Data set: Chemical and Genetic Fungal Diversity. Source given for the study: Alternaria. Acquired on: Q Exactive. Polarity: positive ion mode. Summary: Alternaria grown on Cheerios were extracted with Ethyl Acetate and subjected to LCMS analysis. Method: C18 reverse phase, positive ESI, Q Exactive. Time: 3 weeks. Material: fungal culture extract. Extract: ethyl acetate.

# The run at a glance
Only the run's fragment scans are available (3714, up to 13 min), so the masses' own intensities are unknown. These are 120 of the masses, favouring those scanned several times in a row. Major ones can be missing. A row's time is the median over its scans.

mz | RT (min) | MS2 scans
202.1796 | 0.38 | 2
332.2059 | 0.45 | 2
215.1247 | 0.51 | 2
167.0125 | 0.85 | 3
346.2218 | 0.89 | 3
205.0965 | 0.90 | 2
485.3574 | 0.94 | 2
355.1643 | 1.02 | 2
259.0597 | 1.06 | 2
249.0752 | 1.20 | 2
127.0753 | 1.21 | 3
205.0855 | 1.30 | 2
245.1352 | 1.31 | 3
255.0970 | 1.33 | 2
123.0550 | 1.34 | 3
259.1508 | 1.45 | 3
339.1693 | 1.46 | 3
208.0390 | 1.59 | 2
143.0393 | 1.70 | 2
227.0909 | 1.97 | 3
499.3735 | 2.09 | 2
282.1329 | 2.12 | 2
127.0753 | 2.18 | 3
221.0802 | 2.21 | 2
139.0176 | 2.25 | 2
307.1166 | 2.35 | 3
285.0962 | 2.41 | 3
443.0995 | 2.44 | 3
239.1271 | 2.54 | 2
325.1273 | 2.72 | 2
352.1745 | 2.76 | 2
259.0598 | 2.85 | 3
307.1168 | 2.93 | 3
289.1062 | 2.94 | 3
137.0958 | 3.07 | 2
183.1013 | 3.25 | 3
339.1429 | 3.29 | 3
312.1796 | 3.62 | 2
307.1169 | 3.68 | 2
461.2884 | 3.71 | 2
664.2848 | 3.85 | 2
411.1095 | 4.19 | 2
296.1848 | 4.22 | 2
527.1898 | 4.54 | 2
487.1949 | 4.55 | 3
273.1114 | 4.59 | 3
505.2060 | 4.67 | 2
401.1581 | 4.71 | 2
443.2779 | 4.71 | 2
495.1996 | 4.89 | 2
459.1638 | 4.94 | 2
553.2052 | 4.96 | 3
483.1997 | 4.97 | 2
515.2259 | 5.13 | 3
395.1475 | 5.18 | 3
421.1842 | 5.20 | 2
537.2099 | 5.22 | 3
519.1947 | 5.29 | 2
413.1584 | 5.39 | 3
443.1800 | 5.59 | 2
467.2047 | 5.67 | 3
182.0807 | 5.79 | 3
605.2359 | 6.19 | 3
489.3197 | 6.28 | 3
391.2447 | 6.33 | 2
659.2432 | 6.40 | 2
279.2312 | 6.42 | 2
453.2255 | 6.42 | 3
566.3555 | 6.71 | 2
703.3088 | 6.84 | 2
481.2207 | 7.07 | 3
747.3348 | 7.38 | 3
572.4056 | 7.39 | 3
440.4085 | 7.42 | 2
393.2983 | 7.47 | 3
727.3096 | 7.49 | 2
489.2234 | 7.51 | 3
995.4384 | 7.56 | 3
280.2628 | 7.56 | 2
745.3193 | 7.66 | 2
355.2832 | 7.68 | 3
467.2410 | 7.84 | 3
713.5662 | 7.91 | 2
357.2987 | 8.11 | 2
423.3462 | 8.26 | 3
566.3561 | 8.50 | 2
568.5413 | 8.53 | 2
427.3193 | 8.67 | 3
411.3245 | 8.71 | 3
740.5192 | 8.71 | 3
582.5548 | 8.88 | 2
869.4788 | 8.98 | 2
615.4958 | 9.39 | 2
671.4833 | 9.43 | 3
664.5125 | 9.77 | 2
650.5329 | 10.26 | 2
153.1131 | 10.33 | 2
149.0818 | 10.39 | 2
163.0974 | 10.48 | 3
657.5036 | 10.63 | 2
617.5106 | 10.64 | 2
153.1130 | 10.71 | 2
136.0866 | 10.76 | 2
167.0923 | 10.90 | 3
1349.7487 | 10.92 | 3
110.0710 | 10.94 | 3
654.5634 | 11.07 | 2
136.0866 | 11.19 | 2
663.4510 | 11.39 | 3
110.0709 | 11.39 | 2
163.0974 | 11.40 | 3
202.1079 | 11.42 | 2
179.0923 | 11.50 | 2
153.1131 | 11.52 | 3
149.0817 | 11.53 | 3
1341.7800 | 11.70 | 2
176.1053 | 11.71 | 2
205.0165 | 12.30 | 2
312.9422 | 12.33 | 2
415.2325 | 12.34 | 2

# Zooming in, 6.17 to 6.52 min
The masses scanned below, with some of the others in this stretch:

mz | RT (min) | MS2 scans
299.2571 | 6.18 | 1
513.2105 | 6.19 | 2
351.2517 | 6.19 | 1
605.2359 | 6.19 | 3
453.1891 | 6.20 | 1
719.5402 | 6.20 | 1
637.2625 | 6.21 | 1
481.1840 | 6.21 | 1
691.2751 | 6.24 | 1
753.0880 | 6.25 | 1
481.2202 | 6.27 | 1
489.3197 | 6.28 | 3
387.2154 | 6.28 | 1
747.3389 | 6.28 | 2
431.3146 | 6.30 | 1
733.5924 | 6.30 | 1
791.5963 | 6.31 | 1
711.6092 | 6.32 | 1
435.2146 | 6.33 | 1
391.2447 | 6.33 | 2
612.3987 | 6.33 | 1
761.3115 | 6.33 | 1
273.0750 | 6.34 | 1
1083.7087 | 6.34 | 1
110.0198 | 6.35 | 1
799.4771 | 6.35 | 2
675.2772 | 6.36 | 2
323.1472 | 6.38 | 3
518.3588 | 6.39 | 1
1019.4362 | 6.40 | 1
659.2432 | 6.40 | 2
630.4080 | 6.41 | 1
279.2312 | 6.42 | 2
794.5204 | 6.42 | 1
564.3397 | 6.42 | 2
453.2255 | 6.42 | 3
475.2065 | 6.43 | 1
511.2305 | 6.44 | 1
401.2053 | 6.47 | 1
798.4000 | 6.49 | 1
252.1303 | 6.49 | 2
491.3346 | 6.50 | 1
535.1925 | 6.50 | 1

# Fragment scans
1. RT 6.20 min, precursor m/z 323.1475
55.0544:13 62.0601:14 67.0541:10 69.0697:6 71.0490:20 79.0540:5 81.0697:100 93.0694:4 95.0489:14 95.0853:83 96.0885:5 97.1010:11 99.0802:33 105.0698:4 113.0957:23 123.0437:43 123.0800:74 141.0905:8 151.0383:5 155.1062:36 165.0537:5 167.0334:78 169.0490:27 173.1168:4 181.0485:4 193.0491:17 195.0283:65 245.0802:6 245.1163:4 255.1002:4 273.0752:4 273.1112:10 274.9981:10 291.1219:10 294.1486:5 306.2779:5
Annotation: [M+H]+ of C17H22O6; best candidate, uncertain: COC1CCCC(C)OC(=O)Cc2cc(O)cc(O)c2C(=O)C1. (p = 0.58).
Ranked candidates for C17H22O6 [M+H]+:
- COC1CCCC(C)OC(=O)Cc2cc(O)cc(O)c2C(=O)C1, p=0.58
- COC1CCC(=O)c2c(O)cc(O)cc2CC(=O)OC(C)CC1, p=0.05
- not listed, p=0.37
Fragment ions:
- 291.1219 = C16H19O5+ loss of CH4O
- 273.1112 = C16H17O4+
- 245.0802 = C14H13O4+
- 195.0283 = C9H7O5+
- 193.0491 = C10H9O4+
- 173.1168 = C9H17O3+
- 169.0490 = C8H9O4+
- 167.0334 = C8H7O4+
- 165.0537 = C9H9O3+
- 155.1062 = C9H15O2+
- 151.0383 = C8H7O3+
- 141.0905 = C8H13O2+
- 123.0800 = C8H11O+
- 123.0437 = C7H7O2+
- 113.0957 = C7H13O+
- 105.0698 = C8H9+
- 99.0802 = C6H11O+
- 97.1010 = C7H13+
- 95.0853 = C7H11+
- 95.0489 = C6H7O+
- 81.0697 = C6H9+
- 79.0540 = C6H7+
- 71.0490 = C4H7O+
- 69.0697 = C5H9+
- 67.0541 = C5H7+
- 55.0544 = C4H7+

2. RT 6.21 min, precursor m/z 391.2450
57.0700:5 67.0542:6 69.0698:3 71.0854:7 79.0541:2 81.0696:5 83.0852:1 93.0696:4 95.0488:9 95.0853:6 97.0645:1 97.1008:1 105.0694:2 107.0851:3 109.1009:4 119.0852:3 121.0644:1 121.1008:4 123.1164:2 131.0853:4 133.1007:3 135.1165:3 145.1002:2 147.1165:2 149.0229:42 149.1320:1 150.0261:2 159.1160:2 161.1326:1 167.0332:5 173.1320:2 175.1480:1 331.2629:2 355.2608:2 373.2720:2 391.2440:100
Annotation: By mass alone: 145.1002 C11H13+, 135.1165 C10H15+, 133.1007 C10H13+, 131.0853 C10H11+, 123.1164 C9H15+, 121.1008 C9H13+, 119.0852 C9H11+, 109.1009 C8H13+, 107.0851 C8H11+, 95.0853 C7H11+, 95.0488 C6H7O+, 93.0696 C7H9+, 81.0696 C6H9+, 71.0854 C5H11+, 69.0698 C5H9+, 67.0542 C5H7+, 57.0700 C4H9+. No confident formula. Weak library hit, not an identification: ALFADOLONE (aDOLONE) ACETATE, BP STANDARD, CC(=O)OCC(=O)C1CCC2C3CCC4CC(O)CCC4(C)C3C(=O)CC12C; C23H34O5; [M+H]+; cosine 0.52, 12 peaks.

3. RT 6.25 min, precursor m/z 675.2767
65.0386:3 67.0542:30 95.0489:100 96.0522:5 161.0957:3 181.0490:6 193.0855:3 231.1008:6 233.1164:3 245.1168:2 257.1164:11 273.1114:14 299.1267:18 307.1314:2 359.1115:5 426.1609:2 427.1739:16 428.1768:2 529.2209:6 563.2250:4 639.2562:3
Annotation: Likely formula C38H42O11 ([M+H]+, ion C38H43O11+). (p = 0.73).
Fragment ions:
- 529.2209 = C32H33O7+
- 427.1739 = C24H27O7+
- 359.1115 = C19H19O7+
- 299.1267 = C18H19O4+
- 273.1114 = C16H17O4+
- 257.1164 = C16H17O3+
- 231.1008 = C14H15O3+
- 181.0490 = C9H9O4+
- 95.0489 = C6H7O+
- 67.0542 = C5H7+

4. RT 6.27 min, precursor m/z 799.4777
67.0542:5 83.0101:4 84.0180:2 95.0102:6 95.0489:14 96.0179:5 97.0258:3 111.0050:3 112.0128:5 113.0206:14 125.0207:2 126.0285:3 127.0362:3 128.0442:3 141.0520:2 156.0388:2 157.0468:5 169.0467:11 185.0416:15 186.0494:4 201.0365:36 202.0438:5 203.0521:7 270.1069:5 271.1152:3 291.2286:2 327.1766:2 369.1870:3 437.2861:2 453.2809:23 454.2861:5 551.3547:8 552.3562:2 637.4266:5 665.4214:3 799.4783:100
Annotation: Best ion formula, uncertain: C40H72NaO14+. (p = 0.56).
Ranked candidates for C40H72O14 [M+Na]+:
- Roselipin 1B, CCC(C)CC(C)CC(C)C(OC1OC(CO)C(O)C(O)C1O)C(C)C=C(C)C(O)C(C)C=C(C)C(O)C(C)C=C(C)C(=O)OCC(O)C(O)C(O)CO, p=0.27
- CCC(C)CC(C)CC(C)C(OC1OC(CO)C(O)C(O)C1O)C(C)C=C(C)CC(C)(O)C=C(C)C(O)C(C)C=C(C)C(=O)OCC(O)C(O)C(O)CO, p=0.03
- not listed, p=0.70
Fragment ions:
- 799.4783 = C40H72NaO14+ (precursor)
- 665.4214 = C35H62NaO10+
- 637.4266 = C34H62NaO9+
- 453.2809 = C23H42NaO7+
- 437.2861 = C23H42NaO6+
- 369.1870 = C17H30NaO7+
- 327.1766 = C15H28NaO6+
- 291.2286 = C17H32NaO2+
- 271.1152 = C11H20NaO6+
- 203.0521 = C6H12NaO6+
- 201.0365 = C6H10NaO6+
- 185.0416 = C6H10NaO5+
- 169.0467 = C6H10NaO4+
- 157.0468 = C5H10NaO4+
- 141.0520 = C5H10NaO3+
- 127.0362 = C4H8NaO3+
- 125.0207 = C4H6NaO3+
- 113.0206 = C3H6NaO3+
- 111.0050 = C3H4NaO3+
- 97.0258 = C3H6NaO2+
- 95.0489 = C6H7O+
- 95.0102 = C3H4NaO2+
- 83.0101 = C2H4NaO2+
- 67.0542 = C5H7+

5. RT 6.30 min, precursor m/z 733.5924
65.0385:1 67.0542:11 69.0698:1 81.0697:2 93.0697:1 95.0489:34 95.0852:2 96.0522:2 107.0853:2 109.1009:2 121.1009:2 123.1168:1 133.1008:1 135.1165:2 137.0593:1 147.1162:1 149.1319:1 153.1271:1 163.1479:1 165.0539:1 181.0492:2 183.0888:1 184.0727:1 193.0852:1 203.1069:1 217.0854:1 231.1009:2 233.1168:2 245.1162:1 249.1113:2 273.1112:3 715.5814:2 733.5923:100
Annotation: By mass alone: 135.1165 C10H15+, 109.1009 C8H13+, 95.0852 C7H11+, 95.0489 C6H7O+, 81.0697 C6H9+, 67.0542 C5H7+. No confident formula. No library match.

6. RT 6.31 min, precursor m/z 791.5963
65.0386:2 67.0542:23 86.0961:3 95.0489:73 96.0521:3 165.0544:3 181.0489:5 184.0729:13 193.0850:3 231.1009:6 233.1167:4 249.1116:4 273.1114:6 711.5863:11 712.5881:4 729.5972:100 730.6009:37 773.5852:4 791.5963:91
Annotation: By mass alone: 95.0489 C6H7O+, 67.0542 C5H7+. No confident formula. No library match.

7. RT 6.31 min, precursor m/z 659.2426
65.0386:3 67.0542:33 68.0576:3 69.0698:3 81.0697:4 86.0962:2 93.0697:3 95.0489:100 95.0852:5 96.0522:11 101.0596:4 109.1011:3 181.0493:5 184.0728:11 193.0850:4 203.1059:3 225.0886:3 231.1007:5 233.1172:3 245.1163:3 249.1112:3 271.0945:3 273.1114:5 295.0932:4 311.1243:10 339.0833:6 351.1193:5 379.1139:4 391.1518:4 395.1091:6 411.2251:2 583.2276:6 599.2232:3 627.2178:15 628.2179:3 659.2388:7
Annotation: Precursor loses CH4O to 627.2178. By mass alone: 95.0852 C7H11+, 95.0489 C6H7O+, 67.0542 C5H7+. Tentative formulas, best first: C35H40NaO11+, score 0.11. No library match.

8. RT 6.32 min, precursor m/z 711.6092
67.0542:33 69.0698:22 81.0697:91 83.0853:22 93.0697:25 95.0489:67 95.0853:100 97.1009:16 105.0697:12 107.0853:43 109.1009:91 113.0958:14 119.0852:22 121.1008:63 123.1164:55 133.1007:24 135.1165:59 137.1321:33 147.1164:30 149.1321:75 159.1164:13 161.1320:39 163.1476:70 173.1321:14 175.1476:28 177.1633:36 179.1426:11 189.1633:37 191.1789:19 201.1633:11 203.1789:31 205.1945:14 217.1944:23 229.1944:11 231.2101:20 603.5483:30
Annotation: By mass alone: 173.1321 C13H17+, 163.1476 C12H19+, 161.1320 C12H17+, 159.1164 C12H15+, 149.1321 C11H17+, 147.1164 C11H15+, 137.1321 C10H17+, 135.1165 C10H15+, 133.1007 C10H13+, 123.1164 C9H15+, 121.1008 C9H13+, 119.0852 C9H11+, 113.0958 C7H13O+, 109.1009 C8H13+, 107.0853 C8H11+, 105.0697 C8H9+, 97.1009 C7H13+, 95.0853 C7H11+, 95.0489 C6H7O+, 93.0697 C7H9+, 83.0853 C6H11+, 81.0697 C6H9+, 69.0698 C5H9+, 67.0542 C5H7+. Tentative formulas, best first: C43H83O7+, score 0.45. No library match.

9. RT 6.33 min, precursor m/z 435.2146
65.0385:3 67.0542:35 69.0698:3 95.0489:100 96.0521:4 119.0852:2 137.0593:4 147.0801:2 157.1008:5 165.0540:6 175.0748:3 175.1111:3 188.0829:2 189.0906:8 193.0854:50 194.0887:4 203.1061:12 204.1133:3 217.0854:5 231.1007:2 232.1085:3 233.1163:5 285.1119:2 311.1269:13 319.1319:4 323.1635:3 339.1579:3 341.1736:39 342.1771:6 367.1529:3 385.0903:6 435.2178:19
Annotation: Best ion formula, uncertain: C27H31O5+. (p = 0.58).
Fragment ions:
- 435.2178 = C27H31O5+ (precursor)
- 341.1736 = C21H25O4+ loss of C6H6O
- 319.1319 = C21H19O3+
- 311.1269 = C19H19O4+
- 233.1163 = C14H17O3+
- 217.0854 = C13H13O3+
- 203.1061 = C13H15O2+
- 193.0854 = C11H13O3+
- 189.0906 = C12H13O2+
- 165.0540 = C9H9O3+
- 157.1008 = C12H13+
- 95.0489 = C6H7O+
- 67.0542 = C5H7+

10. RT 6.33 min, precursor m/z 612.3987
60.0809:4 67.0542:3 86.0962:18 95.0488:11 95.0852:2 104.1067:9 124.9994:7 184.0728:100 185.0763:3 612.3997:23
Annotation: By mass alone: 104.1067 C5H14NO+, 95.0488 C6H7O+, 86.0962 C5H12N+. Tentative formulas, best first: C35H54N3O6+, score 0.21. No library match.

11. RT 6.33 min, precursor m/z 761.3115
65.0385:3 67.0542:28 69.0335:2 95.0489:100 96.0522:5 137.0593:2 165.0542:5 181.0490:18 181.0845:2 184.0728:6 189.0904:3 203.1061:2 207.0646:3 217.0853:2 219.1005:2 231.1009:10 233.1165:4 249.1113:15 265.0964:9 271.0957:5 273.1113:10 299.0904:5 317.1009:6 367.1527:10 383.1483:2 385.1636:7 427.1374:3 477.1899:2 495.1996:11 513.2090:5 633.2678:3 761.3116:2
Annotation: By mass alone: 95.0489 C6H7O+, 67.0542 C5H7+. No confident formula. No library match.

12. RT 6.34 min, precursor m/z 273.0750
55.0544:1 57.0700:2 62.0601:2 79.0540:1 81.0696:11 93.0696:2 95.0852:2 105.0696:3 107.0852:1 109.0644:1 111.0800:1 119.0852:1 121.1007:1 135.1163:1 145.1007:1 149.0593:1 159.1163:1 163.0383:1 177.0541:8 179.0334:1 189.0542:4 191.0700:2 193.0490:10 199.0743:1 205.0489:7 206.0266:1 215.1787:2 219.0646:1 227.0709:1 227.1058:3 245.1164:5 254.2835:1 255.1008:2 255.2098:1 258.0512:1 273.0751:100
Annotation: Likely formula C15H12O5 ([M+H]+, ion C15H13O5+). (p = 0.92).
Fragment ions:
- 273.0751 = C15H13O5+ (precursor)
- 258.0512 = C14H10O5+•
- 219.0646 = C12H11O4+ loss of C3H2O
- 205.0489 = C11H9O4+ loss of C4H4O
- 199.0743 = C13H11O2+ loss of C2H2O3
- 193.0490 = C10H9O4+ loss of C5H4O
- 191.0700 = C11H11O3+ loss of C4H2O2
- 189.0542 = C11H9O3+ loss of C4H4O2
- 179.0334 = C9H7O4+ loss of C6H6O
- 177.0541 = C10H9O3+ loss of C5H4O2
- 163.0383 = C9H7O3+
- 149.0593 = C9H9O2+
- 109.0644 = C7H9O+
- 105.0696 = C8H9+
- 93.0696 = C7H9+
- 79.0540 = C6H7+
- 55.0544 = C4H7+

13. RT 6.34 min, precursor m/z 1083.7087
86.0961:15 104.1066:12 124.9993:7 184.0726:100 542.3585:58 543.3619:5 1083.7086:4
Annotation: The ion at 542.3585 would be the monomer if this is a proton-bound dimer. By mass alone: 104.1066 C5H14NO+, 86.0961 C5H12N+. No confident formula. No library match.

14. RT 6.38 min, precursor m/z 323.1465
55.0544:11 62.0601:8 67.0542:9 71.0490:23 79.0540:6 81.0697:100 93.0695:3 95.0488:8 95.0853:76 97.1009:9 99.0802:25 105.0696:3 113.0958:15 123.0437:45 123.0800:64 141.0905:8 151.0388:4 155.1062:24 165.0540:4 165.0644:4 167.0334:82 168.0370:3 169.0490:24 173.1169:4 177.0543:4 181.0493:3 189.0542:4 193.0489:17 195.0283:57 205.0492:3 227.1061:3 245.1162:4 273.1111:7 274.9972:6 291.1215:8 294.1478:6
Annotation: [M+H]+ of C17H22O6; best candidate, uncertain: COC1CCCC(C)OC(=O)Cc2cc(O)cc(O)c2C(=O)C1. (p = 0.58).
Ranked candidates for C17H22O6 [M+H]+:
- COC1CCCC(C)OC(=O)Cc2cc(O)cc(O)c2C(=O)C1, p=0.58
- COC1CCC(=O)c2c(O)cc(O)cc2CC(=O)OC(C)CC1, p=0.05
- not listed, p=0.37
Fragment ions:
- 291.1215 = C16H19O5+ loss of CH4O
- 273.1111 = C16H17O4+
- 245.1162 = C15H17O3+ loss of C2H6O3
- 195.0283 = C9H7O5+
- 193.0489 = C10H9O4+
- 173.1169 = C9H17O3+
- 169.0490 = C8H9O4+
- 167.0334 = C8H7O4+
- 165.0540 = C9H9O3+
- 155.1062 = C9H15O2+
- 151.0388 = C8H7O3+
- 141.0905 = C8H13O2+
- 123.0800 = C8H11O+
- 123.0437 = C7H7O2+
- 113.0958 = C7H13O+
- 99.0802 = C6H11O+
- 97.1009 = C7H13+
- 95.0853 = C7H11+
- 95.0488 = C6H7O+
- 81.0697 = C6H9+
- 79.0540 = C6H7+
- 71.0490 = C4H7O+
- 67.0542 = C5H7+
- 55.0544 = C4H7+

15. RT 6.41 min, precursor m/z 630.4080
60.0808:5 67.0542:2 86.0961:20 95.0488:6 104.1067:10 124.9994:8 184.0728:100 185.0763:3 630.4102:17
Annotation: Level 4: C33H61NO8P+.
Fragment ions:
- 630.4102 = C33H61NO8P+ (precursor)
- 184.0728 = C5H15NO4P+
- 124.9994 = C2H6O4P+
- 104.1067 = C5H14NO+
- 95.0488 = C6H7O+
- 86.0961 = C5H12N+
- 60.0808 = C3H10N+

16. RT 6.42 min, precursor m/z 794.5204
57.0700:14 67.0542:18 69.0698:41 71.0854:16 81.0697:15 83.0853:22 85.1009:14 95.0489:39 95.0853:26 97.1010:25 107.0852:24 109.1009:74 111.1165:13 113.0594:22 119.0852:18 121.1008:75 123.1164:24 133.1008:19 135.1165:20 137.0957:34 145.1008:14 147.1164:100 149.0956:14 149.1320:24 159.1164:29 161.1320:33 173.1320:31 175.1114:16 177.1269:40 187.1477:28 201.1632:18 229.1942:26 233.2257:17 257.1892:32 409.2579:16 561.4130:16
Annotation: [M+NH4]+ of C40H72O14; a weak lead is Roselipin 1B, CCC(C)CC(C)CC(C)C(OC1OC(CO)C(O)C(O)C1O)C(C)C=C(C)C(O)C(C)C=C(C)C(O)C(C)C=C(C)C(=O)OCC(O)C(O)C(O)CO or something close to it. (p = 0.51). Class: Prenol lipids.
Ranked candidates for C40H72O14 [M+NH4]+:
- Roselipin 1B, CCC(C)CC(C)CC(C)C(OC1OC(CO)C(O)C(O)C1O)C(C)C=C(C)C(O)C(C)C=C(C)C(O)C(C)C=C(C)C(=O)OCC(O)C(O)C(O)CO, p=0.35
- CCC(C)CC(C)CC(C)C(OC1OC(CO)C(O)C(O)C1O)C(C)C=C(C)CC(C)(O)C=C(C)C(O)C(C)C=C(C)C(=O)OCC(O)C(O)C(O)CO, p=0.04
- not listed, p=0.61
Fragment ions:
- 409.2579 = C23H37O6+
- 257.1892 = C18H25O+
- 233.2257 = C17H29+
- 229.1942 = C17H25+
- 201.1632 = C15H21+
- 187.1477 = C14H19+
- 177.1269 = C12H17O+
- 175.1114 = C12H15O+
- 173.1320 = C13H17+
- 161.1320 = C12H17+
- 159.1164 = C12H15+
- 149.1320 = C11H17+
- 149.0956 = C10H13O+
- 147.1164 = C11H15+
- 145.1008 = C11H13+
- 137.0957 = C9H13O+
- 135.1165 = C10H15+
- 133.1008 = C10H13+
- 123.1164 = C9H15+
- 121.1008 = C9H13+
- 119.0852 = C9H11+
- 113.0594 = C6H9O2+
- 111.1165 = C8H15+
- 109.1009 = C8H13+
- 107.0852 = C8H11+
- 97.1010 = C7H13+
- 95.0853 = C7H11+
- 95.0489 = C6H7O+
- 85.1009 = C6H13+
- 83.0853 = C6H11+
- 81.0697 = C6H9+
- 71.0854 = C5H11+
- 69.0698 = C5H9+
- 67.0542 = C5H7+
- 57.0700 = C4H9+

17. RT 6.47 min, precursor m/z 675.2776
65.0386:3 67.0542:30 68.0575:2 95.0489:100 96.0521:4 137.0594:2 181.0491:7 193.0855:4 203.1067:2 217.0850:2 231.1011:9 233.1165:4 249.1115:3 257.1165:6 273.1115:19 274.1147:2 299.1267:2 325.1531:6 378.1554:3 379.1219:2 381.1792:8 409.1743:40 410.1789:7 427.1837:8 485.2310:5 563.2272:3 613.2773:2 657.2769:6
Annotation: Best ion formula, uncertain: C38H43O11+. A better scan would help confirm this. (p = 0.72).
Fragment ions:
- 485.2310 = C31H33O5+
- 273.1115 = C16H17O4+
- 257.1165 = C16H17O3+
- 233.1165 = C14H17O3+
- 231.1011 = C14H15O3+
- 193.0855 = C11H13O3+
- 181.0491 = C9H9O4+
- 95.0489 = C6H7O+
- 67.0542 = C5H7+

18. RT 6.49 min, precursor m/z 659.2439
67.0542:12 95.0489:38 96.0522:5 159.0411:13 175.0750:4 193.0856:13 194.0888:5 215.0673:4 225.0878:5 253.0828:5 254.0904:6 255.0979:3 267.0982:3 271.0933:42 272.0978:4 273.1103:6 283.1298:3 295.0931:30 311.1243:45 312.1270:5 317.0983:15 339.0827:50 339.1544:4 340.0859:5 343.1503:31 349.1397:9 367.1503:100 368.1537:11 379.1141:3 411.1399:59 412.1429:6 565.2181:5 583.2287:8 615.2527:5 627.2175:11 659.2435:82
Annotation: Precursor loses CH4O to 627.2175. By mass alone: 95.0489 C6H7O+, 67.0542 C5H7+. No confident formula. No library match.

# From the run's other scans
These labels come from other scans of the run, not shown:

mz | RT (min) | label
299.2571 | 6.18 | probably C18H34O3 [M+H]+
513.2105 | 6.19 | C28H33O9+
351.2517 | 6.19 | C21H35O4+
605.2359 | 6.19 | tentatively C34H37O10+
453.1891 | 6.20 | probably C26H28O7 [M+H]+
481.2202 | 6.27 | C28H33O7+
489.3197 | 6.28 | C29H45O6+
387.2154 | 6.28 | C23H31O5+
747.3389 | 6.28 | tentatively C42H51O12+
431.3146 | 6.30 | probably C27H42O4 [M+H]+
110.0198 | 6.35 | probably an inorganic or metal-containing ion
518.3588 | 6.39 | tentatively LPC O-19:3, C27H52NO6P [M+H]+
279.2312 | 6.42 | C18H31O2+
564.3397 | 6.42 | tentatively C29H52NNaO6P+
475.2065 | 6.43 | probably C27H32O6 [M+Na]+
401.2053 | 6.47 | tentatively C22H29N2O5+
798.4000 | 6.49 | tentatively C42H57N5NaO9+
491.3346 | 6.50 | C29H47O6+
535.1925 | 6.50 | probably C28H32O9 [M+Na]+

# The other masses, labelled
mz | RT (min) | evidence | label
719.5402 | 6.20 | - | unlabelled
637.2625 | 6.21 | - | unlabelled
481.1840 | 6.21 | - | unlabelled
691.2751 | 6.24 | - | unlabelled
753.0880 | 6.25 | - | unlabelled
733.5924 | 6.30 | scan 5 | unlabelled
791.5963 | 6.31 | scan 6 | unlabelled
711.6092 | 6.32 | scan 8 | unlabelled
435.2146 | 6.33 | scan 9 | tentatively C27H31O5+
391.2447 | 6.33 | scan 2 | unlabelled
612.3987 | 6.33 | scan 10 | unlabelled
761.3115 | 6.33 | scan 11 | unlabelled
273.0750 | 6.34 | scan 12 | probably C15H12O5 [M+H]+
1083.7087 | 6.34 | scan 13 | unlabelled
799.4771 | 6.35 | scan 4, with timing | probably [M+Na]+ of the molecule that gives 794.5204 (tentatively Roselipin 1B or an isomer)
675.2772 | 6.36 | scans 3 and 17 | probably C38H42O11 [M+H]+
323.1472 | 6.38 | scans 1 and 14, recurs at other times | tentatively COC1CCCC(C)OC(=O)Cc2cc(O)cc(O)c2C(=O)C1, C17H22O6 [M+H]+ (perhaps background, or a peak's tail)
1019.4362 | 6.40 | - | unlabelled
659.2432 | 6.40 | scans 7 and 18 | unlabelled
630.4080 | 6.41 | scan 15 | C33H61NO8P+
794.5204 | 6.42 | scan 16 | tentatively Roselipin 1B or an isomer, C40H72O14 [M+NH4]+
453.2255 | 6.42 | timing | probably [M+H]+ of the molecule that gives 475.2065 (C27H32O6)
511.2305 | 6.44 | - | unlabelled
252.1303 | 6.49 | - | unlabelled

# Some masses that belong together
- At 6.42 min, 2 masses probably come from one molecule, tentatively Roselipin 1B or an isomer (C40H72O14): 794.5204 [M+NH4]+ and 799.4771 [M+Na]+.
- At 6.43 min, 2 masses probably come from one molecule, C27H32O6: 475.2065 [M+Na]+ and 453.2255 [M+H]+.